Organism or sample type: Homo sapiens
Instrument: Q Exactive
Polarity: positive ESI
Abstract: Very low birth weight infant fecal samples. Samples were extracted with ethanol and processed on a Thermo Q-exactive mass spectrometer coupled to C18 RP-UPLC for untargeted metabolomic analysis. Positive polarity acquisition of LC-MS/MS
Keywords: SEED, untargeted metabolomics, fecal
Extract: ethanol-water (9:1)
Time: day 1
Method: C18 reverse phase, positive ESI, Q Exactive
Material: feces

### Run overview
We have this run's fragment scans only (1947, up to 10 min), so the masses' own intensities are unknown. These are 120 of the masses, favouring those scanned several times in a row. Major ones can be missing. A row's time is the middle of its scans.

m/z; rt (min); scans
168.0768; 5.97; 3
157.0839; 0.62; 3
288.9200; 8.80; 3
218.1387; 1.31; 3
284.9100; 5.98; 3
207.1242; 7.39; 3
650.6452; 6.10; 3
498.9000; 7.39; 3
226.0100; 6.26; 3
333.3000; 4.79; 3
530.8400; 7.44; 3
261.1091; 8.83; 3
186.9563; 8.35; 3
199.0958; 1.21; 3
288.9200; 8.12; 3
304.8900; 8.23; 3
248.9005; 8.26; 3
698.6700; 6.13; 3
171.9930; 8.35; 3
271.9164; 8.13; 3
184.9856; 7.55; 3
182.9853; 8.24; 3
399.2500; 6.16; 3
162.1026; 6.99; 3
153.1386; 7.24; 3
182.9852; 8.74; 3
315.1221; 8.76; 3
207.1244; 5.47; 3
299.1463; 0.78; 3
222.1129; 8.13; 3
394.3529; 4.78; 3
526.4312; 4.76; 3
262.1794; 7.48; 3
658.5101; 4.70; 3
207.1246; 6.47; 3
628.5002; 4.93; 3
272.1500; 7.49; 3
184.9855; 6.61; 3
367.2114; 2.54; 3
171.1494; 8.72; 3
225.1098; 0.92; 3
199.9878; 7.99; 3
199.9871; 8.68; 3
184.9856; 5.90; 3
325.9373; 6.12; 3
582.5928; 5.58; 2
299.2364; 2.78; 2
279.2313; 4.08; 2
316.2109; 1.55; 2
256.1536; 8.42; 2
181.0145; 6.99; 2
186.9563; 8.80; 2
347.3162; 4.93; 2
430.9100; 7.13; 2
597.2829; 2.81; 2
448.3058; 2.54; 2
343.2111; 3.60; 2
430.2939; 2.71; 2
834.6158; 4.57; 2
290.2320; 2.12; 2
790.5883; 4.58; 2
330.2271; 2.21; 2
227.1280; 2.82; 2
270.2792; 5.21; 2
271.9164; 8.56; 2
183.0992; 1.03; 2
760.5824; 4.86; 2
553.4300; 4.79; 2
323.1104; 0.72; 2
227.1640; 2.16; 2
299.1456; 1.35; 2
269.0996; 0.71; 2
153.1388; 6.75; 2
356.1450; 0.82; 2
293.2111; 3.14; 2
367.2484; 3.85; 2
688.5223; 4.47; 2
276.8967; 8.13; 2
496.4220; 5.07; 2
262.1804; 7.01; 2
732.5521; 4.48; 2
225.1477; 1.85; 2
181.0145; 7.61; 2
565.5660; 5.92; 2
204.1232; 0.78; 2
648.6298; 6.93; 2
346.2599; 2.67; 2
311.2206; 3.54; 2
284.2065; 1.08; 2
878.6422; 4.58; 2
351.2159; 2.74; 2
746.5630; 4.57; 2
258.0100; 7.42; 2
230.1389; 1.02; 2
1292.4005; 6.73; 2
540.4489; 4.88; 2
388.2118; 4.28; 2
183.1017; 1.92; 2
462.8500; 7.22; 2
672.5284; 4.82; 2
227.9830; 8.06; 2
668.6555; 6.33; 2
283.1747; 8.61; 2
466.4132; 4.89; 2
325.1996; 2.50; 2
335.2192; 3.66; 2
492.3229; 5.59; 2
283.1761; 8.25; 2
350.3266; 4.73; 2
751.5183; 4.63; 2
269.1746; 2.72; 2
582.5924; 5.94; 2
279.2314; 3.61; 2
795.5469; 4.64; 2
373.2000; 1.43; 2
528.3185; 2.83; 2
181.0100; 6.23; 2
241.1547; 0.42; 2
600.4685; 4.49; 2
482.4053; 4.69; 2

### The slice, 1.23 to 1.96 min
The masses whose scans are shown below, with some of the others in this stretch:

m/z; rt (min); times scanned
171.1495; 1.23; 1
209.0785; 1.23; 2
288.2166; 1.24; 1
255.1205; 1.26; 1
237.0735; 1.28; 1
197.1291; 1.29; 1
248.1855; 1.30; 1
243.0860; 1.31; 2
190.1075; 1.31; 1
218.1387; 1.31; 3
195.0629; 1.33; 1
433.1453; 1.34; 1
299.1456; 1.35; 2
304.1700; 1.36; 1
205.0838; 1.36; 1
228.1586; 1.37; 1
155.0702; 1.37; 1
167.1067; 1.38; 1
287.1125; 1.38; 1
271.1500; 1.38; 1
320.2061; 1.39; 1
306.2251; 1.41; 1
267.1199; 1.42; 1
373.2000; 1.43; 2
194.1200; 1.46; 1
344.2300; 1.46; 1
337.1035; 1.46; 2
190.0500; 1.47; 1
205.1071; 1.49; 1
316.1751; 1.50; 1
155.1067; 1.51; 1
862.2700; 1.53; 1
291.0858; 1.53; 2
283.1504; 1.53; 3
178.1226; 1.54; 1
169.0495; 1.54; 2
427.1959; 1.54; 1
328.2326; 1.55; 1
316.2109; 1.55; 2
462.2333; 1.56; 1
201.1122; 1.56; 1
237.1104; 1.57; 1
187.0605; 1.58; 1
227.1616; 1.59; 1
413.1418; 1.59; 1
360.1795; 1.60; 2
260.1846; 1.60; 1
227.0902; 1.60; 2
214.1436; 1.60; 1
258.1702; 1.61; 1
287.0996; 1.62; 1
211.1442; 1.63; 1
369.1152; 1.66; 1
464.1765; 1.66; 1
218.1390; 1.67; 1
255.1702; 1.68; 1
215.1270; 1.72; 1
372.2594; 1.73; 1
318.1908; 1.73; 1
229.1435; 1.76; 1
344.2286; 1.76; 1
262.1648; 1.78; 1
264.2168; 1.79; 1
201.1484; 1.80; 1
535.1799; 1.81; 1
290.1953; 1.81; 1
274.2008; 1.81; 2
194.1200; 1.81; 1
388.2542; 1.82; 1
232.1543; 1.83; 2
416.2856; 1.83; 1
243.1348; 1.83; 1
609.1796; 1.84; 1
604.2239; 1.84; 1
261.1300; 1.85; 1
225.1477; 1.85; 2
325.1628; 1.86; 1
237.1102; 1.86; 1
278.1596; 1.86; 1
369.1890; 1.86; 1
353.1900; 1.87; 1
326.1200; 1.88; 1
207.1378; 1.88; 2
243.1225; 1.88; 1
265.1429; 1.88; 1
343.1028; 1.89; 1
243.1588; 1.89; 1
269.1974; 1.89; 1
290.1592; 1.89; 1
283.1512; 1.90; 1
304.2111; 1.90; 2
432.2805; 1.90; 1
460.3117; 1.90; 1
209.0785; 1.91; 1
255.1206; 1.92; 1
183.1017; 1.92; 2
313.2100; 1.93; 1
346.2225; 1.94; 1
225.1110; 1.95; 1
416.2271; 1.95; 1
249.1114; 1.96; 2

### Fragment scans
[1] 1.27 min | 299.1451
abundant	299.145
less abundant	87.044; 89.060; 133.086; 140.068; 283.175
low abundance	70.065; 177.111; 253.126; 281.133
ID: Small ions: 133.086 C6H13O3+, 89.060 C4H9O2+, 87.044 C4H7O2+, 70.065 C4H8N+. Commonly read as 133.086 (polyethylene glycol unit), 89.060 (polyethylene glycol unit), though other structures fit.

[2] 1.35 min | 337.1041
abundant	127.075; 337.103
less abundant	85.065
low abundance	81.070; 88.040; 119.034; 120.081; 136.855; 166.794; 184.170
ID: Small ions: 120.081 C8H10N+, 88.040 C3H6NO2+, 85.065 C5H9O+, 81.070 C6H9+. Ranked ion formulas (unconfirmed): C15H17N2O7+ 0.34.

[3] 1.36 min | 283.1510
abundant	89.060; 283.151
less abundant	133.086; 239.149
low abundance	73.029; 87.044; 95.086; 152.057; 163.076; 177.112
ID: Tentative composition C13H24NaO5+. This scan alone may not settle the call.

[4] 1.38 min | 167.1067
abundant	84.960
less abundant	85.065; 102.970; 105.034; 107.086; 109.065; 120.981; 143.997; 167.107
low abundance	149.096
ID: C10H15O2+; most likely C10H14O2 as [M+H]+. No structure assigned. Some main peaks are unassigned, so the spectrum may be mixed.

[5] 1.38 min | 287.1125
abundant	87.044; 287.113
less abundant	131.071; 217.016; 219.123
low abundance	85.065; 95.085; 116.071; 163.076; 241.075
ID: Tentative composition C13H19O7+. This ion alone may not settle the call.

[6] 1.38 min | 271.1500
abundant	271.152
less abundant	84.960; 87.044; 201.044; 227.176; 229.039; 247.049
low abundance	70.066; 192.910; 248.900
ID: Small ions: 87.044 C4H7O2+, 70.066 C4H8N+. Commonly read as 70.066 (proline immonium), though other structures fit.

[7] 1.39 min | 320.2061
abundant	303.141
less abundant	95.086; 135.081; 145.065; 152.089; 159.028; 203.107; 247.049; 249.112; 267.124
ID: Tentative composition C15H30NO6+. This scan alone may not settle the call. Some main peaks are unassigned, so the spectrum may be mixed.

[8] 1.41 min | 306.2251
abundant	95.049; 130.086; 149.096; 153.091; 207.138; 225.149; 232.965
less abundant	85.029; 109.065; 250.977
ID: Small ions: 95.049 C6H7O+, 85.029 C4H5O2+.

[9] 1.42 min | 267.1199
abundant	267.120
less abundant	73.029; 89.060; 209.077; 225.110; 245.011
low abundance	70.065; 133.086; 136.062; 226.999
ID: Precursor loses C2H2O to 225.110. Small ions: 89.060 C4H9O2+, 73.029 C3H5O2+, 70.065 C4H8N+. Commonly read as 89.060 (polyethylene glycol unit), 70.065 (proline immonium), though other structures fit.

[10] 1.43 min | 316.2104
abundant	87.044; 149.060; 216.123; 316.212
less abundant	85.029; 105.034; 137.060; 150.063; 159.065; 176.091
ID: C16H30NO5+; most likely C16H29NO5 as [M+H]+. No structure assigned. This scan alone may not settle the call.
Chance of each structure for C16H29NO5 [M+H]+: 40% COC(=O)CCC(=O)OCCN1C(C)(C)CC(O)CC1(C)C; 5% C=C(CC(=O)OC)OOCCN1C(C)(C)CC(O)CC1(C)C; 3% COC(=O)CCC(=O)OCCN1C(C)(C)CCC(O)C1(C)C; 52% not listed

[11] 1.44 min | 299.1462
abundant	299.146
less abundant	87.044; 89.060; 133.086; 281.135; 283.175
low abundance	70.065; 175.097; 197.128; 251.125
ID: Precursor loses H2O to 281.135. Small ions: 133.086 C6H13O3+, 89.060 C4H9O2+, 87.044 C4H7O2+, 70.065 C4H8N+. Commonly read as 133.086 (polyethylene glycol unit), 89.060 (polyethylene glycol unit), 70.065 (proline immonium), though other structures fit.

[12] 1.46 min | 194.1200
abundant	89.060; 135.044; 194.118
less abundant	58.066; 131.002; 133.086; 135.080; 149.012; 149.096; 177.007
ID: C11H16NO2+; most likely C11H15NO2 as [M+H]+. No structure assigned.

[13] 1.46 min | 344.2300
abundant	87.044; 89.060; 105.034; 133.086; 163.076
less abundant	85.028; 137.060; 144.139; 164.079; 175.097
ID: [M+NH4]+ of C14H30O8, probably heptaethylene glycol, OCCOCCOCCOCCOCCOCCOCCO.
Chance of each structure for C14H30O8 [M+NH4]+: 71% heptaethylene glycol, OCCOCCOCCOCCOCCOCCOCCO; 29% not listed

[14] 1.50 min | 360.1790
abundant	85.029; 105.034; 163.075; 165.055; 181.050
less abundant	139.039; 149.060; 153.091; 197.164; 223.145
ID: C20H26NO5+; most likely C20H22O5 as [M+NH4]+. No structure assigned.
Chance of each structure for C20H22O5 [M+NH4]+: 9% Di(propylene glycol) dibenzoate, CC(COCC(C)OC(=O)c1ccccc1)OC(=O)c1ccccc1; 4% 2-(2-benzoyloxypropoxy)propyl benzoate, CC(COC(=O)c1ccccc1)OCC(C)OC(=O)c1ccccc1; 4% 3-(3-benzoyloxypropoxy)propyl benzoate, O=C(OCCCOCCCOC(=O)c1ccccc1)c1ccccc1; 83% not listed

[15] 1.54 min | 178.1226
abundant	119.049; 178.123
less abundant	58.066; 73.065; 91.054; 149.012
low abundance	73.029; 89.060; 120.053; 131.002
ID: Precursor loses C3H9N to 119.049. Fragments: 119.049 C8H7O+, 58.066 C3H8N+. C11H16NO+; most likely C11H16NO as [M]+. No structure assigned.
Chance of each structure for C11H16NO [M]+: 50% trimethyl(phenacyl)azanium, C[N+](C)(C)CC(=O)c1ccccc1; 50% not listed

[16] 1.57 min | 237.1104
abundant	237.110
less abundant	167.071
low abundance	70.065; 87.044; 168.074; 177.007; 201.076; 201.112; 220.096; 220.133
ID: Small ions: 87.044 C4H7O2+, 70.065 C4H8N+. Commonly read as 70.065 (proline immonium), though other structures fit.

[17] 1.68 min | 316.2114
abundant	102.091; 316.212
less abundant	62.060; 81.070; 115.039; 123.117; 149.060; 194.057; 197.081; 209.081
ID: C16H30NO5+; most likely C16H29NO5 as [M+H]+. No structure assigned. This scan alone may not settle the call.
Chance of each structure for C16H29NO5 [M+H]+: 40% COC(=O)CCC(=O)OCCN1C(C)(C)CC(O)CC1(C)C; 4% C=C(CC(=O)OC)OOCCN1C(C)(C)CC(O)CC1(C)C; 56% not listed

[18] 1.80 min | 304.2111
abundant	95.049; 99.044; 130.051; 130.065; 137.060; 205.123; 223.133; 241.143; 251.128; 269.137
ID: Tentative composition C15H30NO5+. This ion alone may not settle the call.

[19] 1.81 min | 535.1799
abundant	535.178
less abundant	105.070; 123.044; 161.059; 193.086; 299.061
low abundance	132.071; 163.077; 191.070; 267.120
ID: Tentative composition C24H32NaO12+. This scan alone may not settle the call.

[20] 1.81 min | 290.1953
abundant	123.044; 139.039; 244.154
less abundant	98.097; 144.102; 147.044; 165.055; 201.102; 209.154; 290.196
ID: Precursor loses C2H6O to 244.154. Tentative composition C14H28NO5+. This scan alone may not settle the call.

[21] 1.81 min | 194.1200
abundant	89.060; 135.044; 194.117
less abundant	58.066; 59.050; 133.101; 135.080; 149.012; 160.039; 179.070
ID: Small ions: 89.060 C4H9O2+, 59.050 C3H7O+, 58.066 C3H8N+. Commonly read as 89.060 (polyethylene glycol unit), though other structures fit.

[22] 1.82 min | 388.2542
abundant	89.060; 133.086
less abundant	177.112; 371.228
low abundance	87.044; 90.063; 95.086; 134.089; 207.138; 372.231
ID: Precursor loses NH3 to 371.228. [M+NH4]+ of C16H34O9, probably Octaethylene glycol, OCCOCCOCCOCCOCCOCCOCCOCCO.
Chance of each structure for C16H34O9 [M+NH4]+: 90% Octaethylene glycol, OCCOCCOCCOCCOCCOCCOCCOCCO; 10% not listed

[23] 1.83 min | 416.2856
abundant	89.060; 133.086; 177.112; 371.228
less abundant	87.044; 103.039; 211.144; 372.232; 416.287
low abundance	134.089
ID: Precursor loses C2H7N to 371.228. C18H42NO9+; most likely C18H38O9 as [M+NH4]+. No structure assigned.
Chance of each structure for C18H38O9 [M+NH4]+: 41% 3,6,9,12,15,18,21,24-octaoxahexacosan-1-ol, CCOCCOCCOCCOCCOCCOCCOCCOCCO; 59% not listed

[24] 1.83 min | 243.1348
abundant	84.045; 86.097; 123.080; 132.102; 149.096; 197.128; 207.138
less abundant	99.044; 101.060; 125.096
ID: Peaks explained: 86.097 C5H12N+, 84.045 C4H6NO+. C11H19N2O4+; most likely C11H18N2O4 as [M+H]+. No structure assigned.
Chance of each structure for C11H18N2O4 [M+H]+: 13% Pyroglutamylleucine, CC(C)CC(NC(=O)C1CCC(=O)N1)C(=O)O; 3% CC(C)CC1NC(=O)C(CCC(=O)O)NC1=O; 84% not listed

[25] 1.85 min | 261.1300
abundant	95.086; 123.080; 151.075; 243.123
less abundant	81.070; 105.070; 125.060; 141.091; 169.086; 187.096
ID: Tentative composition C10H22NaO6+. This ion alone may not settle the call.

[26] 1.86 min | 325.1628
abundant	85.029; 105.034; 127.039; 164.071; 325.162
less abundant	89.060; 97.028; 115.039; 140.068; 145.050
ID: Tentative composition C15H26NaO6+. This scan alone may not settle the call.

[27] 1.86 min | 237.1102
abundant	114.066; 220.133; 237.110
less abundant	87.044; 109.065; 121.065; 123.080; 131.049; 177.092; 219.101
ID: Small ions: 87.044 C4H7O2+.

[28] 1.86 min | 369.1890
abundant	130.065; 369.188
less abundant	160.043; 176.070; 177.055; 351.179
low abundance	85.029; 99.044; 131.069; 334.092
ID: Precursor loses H2O to 351.179. Small ions: 130.065 C9H8N+, 85.029 C4H5O2+. Commonly read as 130.065 (indole methylene), though other structures fit.

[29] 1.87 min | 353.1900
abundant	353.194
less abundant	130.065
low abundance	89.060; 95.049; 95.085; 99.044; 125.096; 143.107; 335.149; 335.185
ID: Small ions: 130.065 C9H8N+, 99.044 C5H7O2+, 95.085 C7H11+, 95.049 C6H7O+, 89.060 C4H9O2+. Commonly read as 130.065 (indole methylene), 89.060 (polyethylene glycol unit), though other structures fit.

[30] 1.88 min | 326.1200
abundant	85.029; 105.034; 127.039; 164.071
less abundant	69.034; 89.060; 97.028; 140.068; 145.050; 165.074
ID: Small ions: 97.028 C5H5O2+, 89.060 C4H9O2+, 85.029 C4H5O2+, 69.034 C4H5O+. Ranked ion formulas (unconfirmed): C10H20N3O9+ 0.11.

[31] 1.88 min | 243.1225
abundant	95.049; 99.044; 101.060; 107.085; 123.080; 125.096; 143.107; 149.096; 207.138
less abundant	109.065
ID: Fragments: 149.096 C10H13O+, 143.107 C8H15O2+, 123.080 C8H11O+, 101.060 C5H9O2+, 99.044 C5H7O2+, 95.049 C6H7O+. C12H19O5+; most likely C12H18O5 as [M+H]+. No structure assigned.

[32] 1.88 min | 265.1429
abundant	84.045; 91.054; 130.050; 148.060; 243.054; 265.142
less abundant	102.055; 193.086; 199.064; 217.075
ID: Composition C15H21O4+; not identified further. This scan alone may not settle the call. Some main peaks are unassigned, so the spectrum may be mixed.

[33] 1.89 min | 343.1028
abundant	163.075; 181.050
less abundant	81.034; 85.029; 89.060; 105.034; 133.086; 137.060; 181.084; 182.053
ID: Precursor loses C6H10O5 to 181.050. Tentatively COc1cc(C(=O)OCC2OC(O)C(O)C(O)C2O)cc(OC)c1O or a related isomer (C15H20O10, [M+H-H2O]+).

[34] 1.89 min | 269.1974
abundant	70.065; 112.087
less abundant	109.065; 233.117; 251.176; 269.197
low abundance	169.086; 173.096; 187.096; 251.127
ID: Tentative composition C13H25N4O2+.

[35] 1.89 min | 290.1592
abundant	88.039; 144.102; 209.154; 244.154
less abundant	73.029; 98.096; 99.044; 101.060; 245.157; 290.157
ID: Precursor loses CH2O2 to 244.154, C6H10O4 to 144.102. C13H24NO6+; most likely C13H23NO6 as [M+H]+. No structure assigned. This scan alone may not settle the call.

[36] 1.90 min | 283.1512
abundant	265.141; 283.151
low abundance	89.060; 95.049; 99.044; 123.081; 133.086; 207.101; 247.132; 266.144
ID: Precursor loses H2O to 265.141. C13H24NaO5+; most likely C13H24O5 as [M+Na]+. No structure assigned.

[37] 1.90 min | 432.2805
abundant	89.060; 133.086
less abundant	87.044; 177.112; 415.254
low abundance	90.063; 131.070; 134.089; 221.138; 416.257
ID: Precursor loses NH3 to 415.254. Peaks explained: 177.112 C8H17O4+, 133.086 C6H13O3+, 89.060 C4H9O2+. [M+NH4]+ of C18H38O10, probably Nonaethylene glycol, OCCOCCOCCOCCOCCOCCOCCOCCOCCO. Class: Organooxygen compounds.
Chance of each structure for C18H38O10 [M+NH4]+: 88% Nonaethylene glycol, OCCOCCOCCOCCOCCOCCOCCOCCOCCO; 12% not listed

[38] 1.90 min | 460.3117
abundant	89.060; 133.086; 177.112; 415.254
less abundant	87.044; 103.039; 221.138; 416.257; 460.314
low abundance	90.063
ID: Precursor loses C2H7N to 415.254. [M+NH4]+ of C20H42O10; best candidate, uncertain: PEG-10EO, CCOCCOCCOCCOCCOCCOCCOCCOCCOCCO. Class: Organooxygen compounds.
Chance of each structure for C20H42O10 [M+NH4]+: 55% PEG-10EO, CCOCCOCCOCCOCCOCCOCCOCCOCCOCCO; 45% not listed

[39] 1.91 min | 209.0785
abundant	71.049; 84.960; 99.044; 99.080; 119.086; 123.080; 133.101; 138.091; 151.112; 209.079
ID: Tentative composition C9H14NaO4+.

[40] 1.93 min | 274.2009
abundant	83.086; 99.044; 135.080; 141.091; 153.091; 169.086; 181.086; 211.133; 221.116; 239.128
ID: Assigned product ions: 99.044 C5H7O2+, 83.086 C6H11+. Tentative composition C14H28NO4+.

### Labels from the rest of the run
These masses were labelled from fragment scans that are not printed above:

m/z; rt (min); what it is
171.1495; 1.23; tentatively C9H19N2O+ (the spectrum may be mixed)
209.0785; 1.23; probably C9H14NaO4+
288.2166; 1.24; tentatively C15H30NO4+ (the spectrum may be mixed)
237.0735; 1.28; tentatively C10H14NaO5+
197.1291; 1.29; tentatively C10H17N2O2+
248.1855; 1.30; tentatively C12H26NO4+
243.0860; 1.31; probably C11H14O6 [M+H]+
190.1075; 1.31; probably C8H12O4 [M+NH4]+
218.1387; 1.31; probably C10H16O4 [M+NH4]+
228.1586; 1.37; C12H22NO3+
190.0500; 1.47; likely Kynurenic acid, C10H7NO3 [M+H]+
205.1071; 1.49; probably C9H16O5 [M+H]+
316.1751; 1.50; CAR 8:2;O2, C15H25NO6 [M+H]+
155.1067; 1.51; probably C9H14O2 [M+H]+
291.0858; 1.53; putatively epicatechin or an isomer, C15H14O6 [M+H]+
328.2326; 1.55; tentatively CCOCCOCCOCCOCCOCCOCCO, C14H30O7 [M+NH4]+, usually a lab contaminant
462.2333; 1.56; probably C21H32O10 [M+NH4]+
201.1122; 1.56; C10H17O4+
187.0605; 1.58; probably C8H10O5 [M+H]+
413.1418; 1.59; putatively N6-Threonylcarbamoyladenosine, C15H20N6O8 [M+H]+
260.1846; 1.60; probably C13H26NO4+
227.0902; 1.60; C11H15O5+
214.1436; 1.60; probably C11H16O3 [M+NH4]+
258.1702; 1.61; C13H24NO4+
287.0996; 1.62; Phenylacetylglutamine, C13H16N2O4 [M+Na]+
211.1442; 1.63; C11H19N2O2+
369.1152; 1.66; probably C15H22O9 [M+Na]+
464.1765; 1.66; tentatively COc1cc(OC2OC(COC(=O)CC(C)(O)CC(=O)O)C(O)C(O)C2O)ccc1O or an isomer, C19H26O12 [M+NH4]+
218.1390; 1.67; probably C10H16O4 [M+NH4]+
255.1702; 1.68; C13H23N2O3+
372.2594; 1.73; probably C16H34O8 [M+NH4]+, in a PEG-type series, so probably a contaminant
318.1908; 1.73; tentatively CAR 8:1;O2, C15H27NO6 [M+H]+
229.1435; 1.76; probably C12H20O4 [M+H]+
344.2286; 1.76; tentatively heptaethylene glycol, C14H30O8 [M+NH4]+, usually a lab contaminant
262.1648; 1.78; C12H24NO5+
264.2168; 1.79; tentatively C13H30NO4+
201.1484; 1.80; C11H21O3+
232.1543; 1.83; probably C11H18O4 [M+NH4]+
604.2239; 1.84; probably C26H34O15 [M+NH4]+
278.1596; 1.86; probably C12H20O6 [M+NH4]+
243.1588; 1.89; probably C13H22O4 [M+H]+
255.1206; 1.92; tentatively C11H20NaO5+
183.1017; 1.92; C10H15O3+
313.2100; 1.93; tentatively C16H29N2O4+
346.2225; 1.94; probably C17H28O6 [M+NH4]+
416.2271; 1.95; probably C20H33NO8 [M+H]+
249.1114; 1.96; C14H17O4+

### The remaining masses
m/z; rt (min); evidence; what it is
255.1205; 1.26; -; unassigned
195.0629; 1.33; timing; probably [M+Na]+ of the molecule that gives 190.1075 (C8H12O4)
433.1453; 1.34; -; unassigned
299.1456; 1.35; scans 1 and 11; unassigned
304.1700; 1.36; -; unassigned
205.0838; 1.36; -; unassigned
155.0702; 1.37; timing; probably [M+H-H2O]+ of the molecule that gives 190.1075 (C8H12O4)
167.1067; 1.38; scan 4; probably C10H14O2 [M+H]+ (the spectrum may be mixed)
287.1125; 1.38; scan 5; tentatively C13H19O7+
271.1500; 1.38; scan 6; unassigned
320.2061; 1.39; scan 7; tentatively C15H30NO6+ (the spectrum may be mixed)
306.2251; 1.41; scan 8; unassigned
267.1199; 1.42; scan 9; unassigned
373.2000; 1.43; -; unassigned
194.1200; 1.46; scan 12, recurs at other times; probably C11H15NO2 [M+H]+ (perhaps background, or a peak's tail)
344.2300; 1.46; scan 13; likely heptaethylene glycol, C14H30O8 [M+NH4]+, usually a lab contaminant
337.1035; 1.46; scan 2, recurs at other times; unassigned (perhaps background, or a peak's tail)
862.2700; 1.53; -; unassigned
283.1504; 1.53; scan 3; tentatively C13H24NaO5+
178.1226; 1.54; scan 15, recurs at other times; probably C11H16NO [M]+ (perhaps background, or a peak's tail)
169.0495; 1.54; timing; probably [M+H-H2O]+ of the molecule that gives 187.0605 (C8H10O5)
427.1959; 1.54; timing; probably [M+H-H2O]+ of the molecule that gives 462.2333 (C21H32O10)
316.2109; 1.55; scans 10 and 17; probably C16H29NO5 [M+H]+
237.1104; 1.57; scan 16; unassigned
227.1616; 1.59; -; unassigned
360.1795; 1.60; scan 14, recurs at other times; probably C20H22O5 [M+NH4]+ (perhaps background, or a peak's tail)
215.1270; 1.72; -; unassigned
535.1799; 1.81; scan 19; tentatively C24H32NaO12+
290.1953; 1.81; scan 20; tentatively C14H28NO5+
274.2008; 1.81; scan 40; tentatively C14H28NO4+
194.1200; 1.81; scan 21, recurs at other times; unassigned (perhaps background, or a peak's tail)
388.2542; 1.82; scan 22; likely Octaethylene glycol, C16H34O9 [M+NH4]+, usually a lab contaminant
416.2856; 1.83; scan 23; probably C18H38O9 [M+NH4]+, in a PEG-type series, so probably a contaminant
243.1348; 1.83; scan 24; probably C11H18N2O4 [M+H]+
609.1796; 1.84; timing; probably [M+Na]+ of the molecule that gives 604.2239 (C26H34O15)
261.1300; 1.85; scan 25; tentatively C10H22NaO6+
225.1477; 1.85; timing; probably [M+H-H2O]+ of the molecule that gives 243.1588 (C13H22O4)
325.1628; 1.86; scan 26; tentatively C15H26NaO6+
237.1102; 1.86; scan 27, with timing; probably [M+Na]+ of the molecule that gives 232.1543 (C11H18O4)
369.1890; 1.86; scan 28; unassigned
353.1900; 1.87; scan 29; unassigned
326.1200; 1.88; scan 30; unassigned
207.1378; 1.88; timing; probably [M+H-2H2O]+ of the molecule that gives 243.1588 (C13H22O4)
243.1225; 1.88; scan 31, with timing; probably [M+H-H2O]+ of the molecule that gives 278.1596 (C12H20O6)
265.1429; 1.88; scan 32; probably C15H21O4+ (the spectrum may be mixed)
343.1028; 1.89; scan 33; tentatively COc1cc(C(=O)OCC2OC(O)C(O)C(O)C2O)cc(OC)c1O or an isomer, C15H20O10 [M+H-H2O]+
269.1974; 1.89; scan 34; tentatively C13H25N4O2+
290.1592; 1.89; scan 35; probably C13H23NO6 [M+H]+
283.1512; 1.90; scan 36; probably C13H24O5 [M+Na]+
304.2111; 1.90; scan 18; tentatively C15H30NO5+
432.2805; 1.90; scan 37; likely Nonaethylene glycol, C18H38O10 [M+NH4]+, usually a lab contaminant
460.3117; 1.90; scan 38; tentatively PEG-10EO, C20H42O10 [M+NH4]+, usually a lab contaminant
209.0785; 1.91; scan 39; tentatively C9H14NaO4+
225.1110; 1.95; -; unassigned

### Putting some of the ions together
- At 1.31 min, 3 masses probably come from one molecule, C8H12O4: 190.1075 [M+NH4]+, 195.0629 [M+Na]+ and 155.0702 [M+H-H2O]+.
- At 1.56 min, 2 masses probably come from one molecule, C21H32O10: 462.2333 [M+NH4]+ and 427.1959 [M+H-H2O]+.
- At 1.58 min, 2 masses probably come from one molecule, C8H10O5: 187.0605 [M+H]+ and 169.0495 [M+H-H2O]+.
- At 1.83 min, 2 masses probably come from one molecule, C11H18O4: 232.1543 [M+NH4]+ and 237.1102 [M+Na]+.
- At 1.84 min, 2 masses probably come from one molecule, C26H34O15: 604.2239 [M+NH4]+ and 609.1796 [M+Na]+.
- At 1.86 min, 2 masses probably come from one molecule, C12H20O6: 278.1596 [M+NH4]+ and 243.1225 [M+H-H2O]+.
- At 1.89 min, 3 masses probably come from one molecule, C13H22O4: 243.1588 [M+H]+, 225.1477 [M+H-H2O]+ and 207.1378 [M+H-2H2O]+.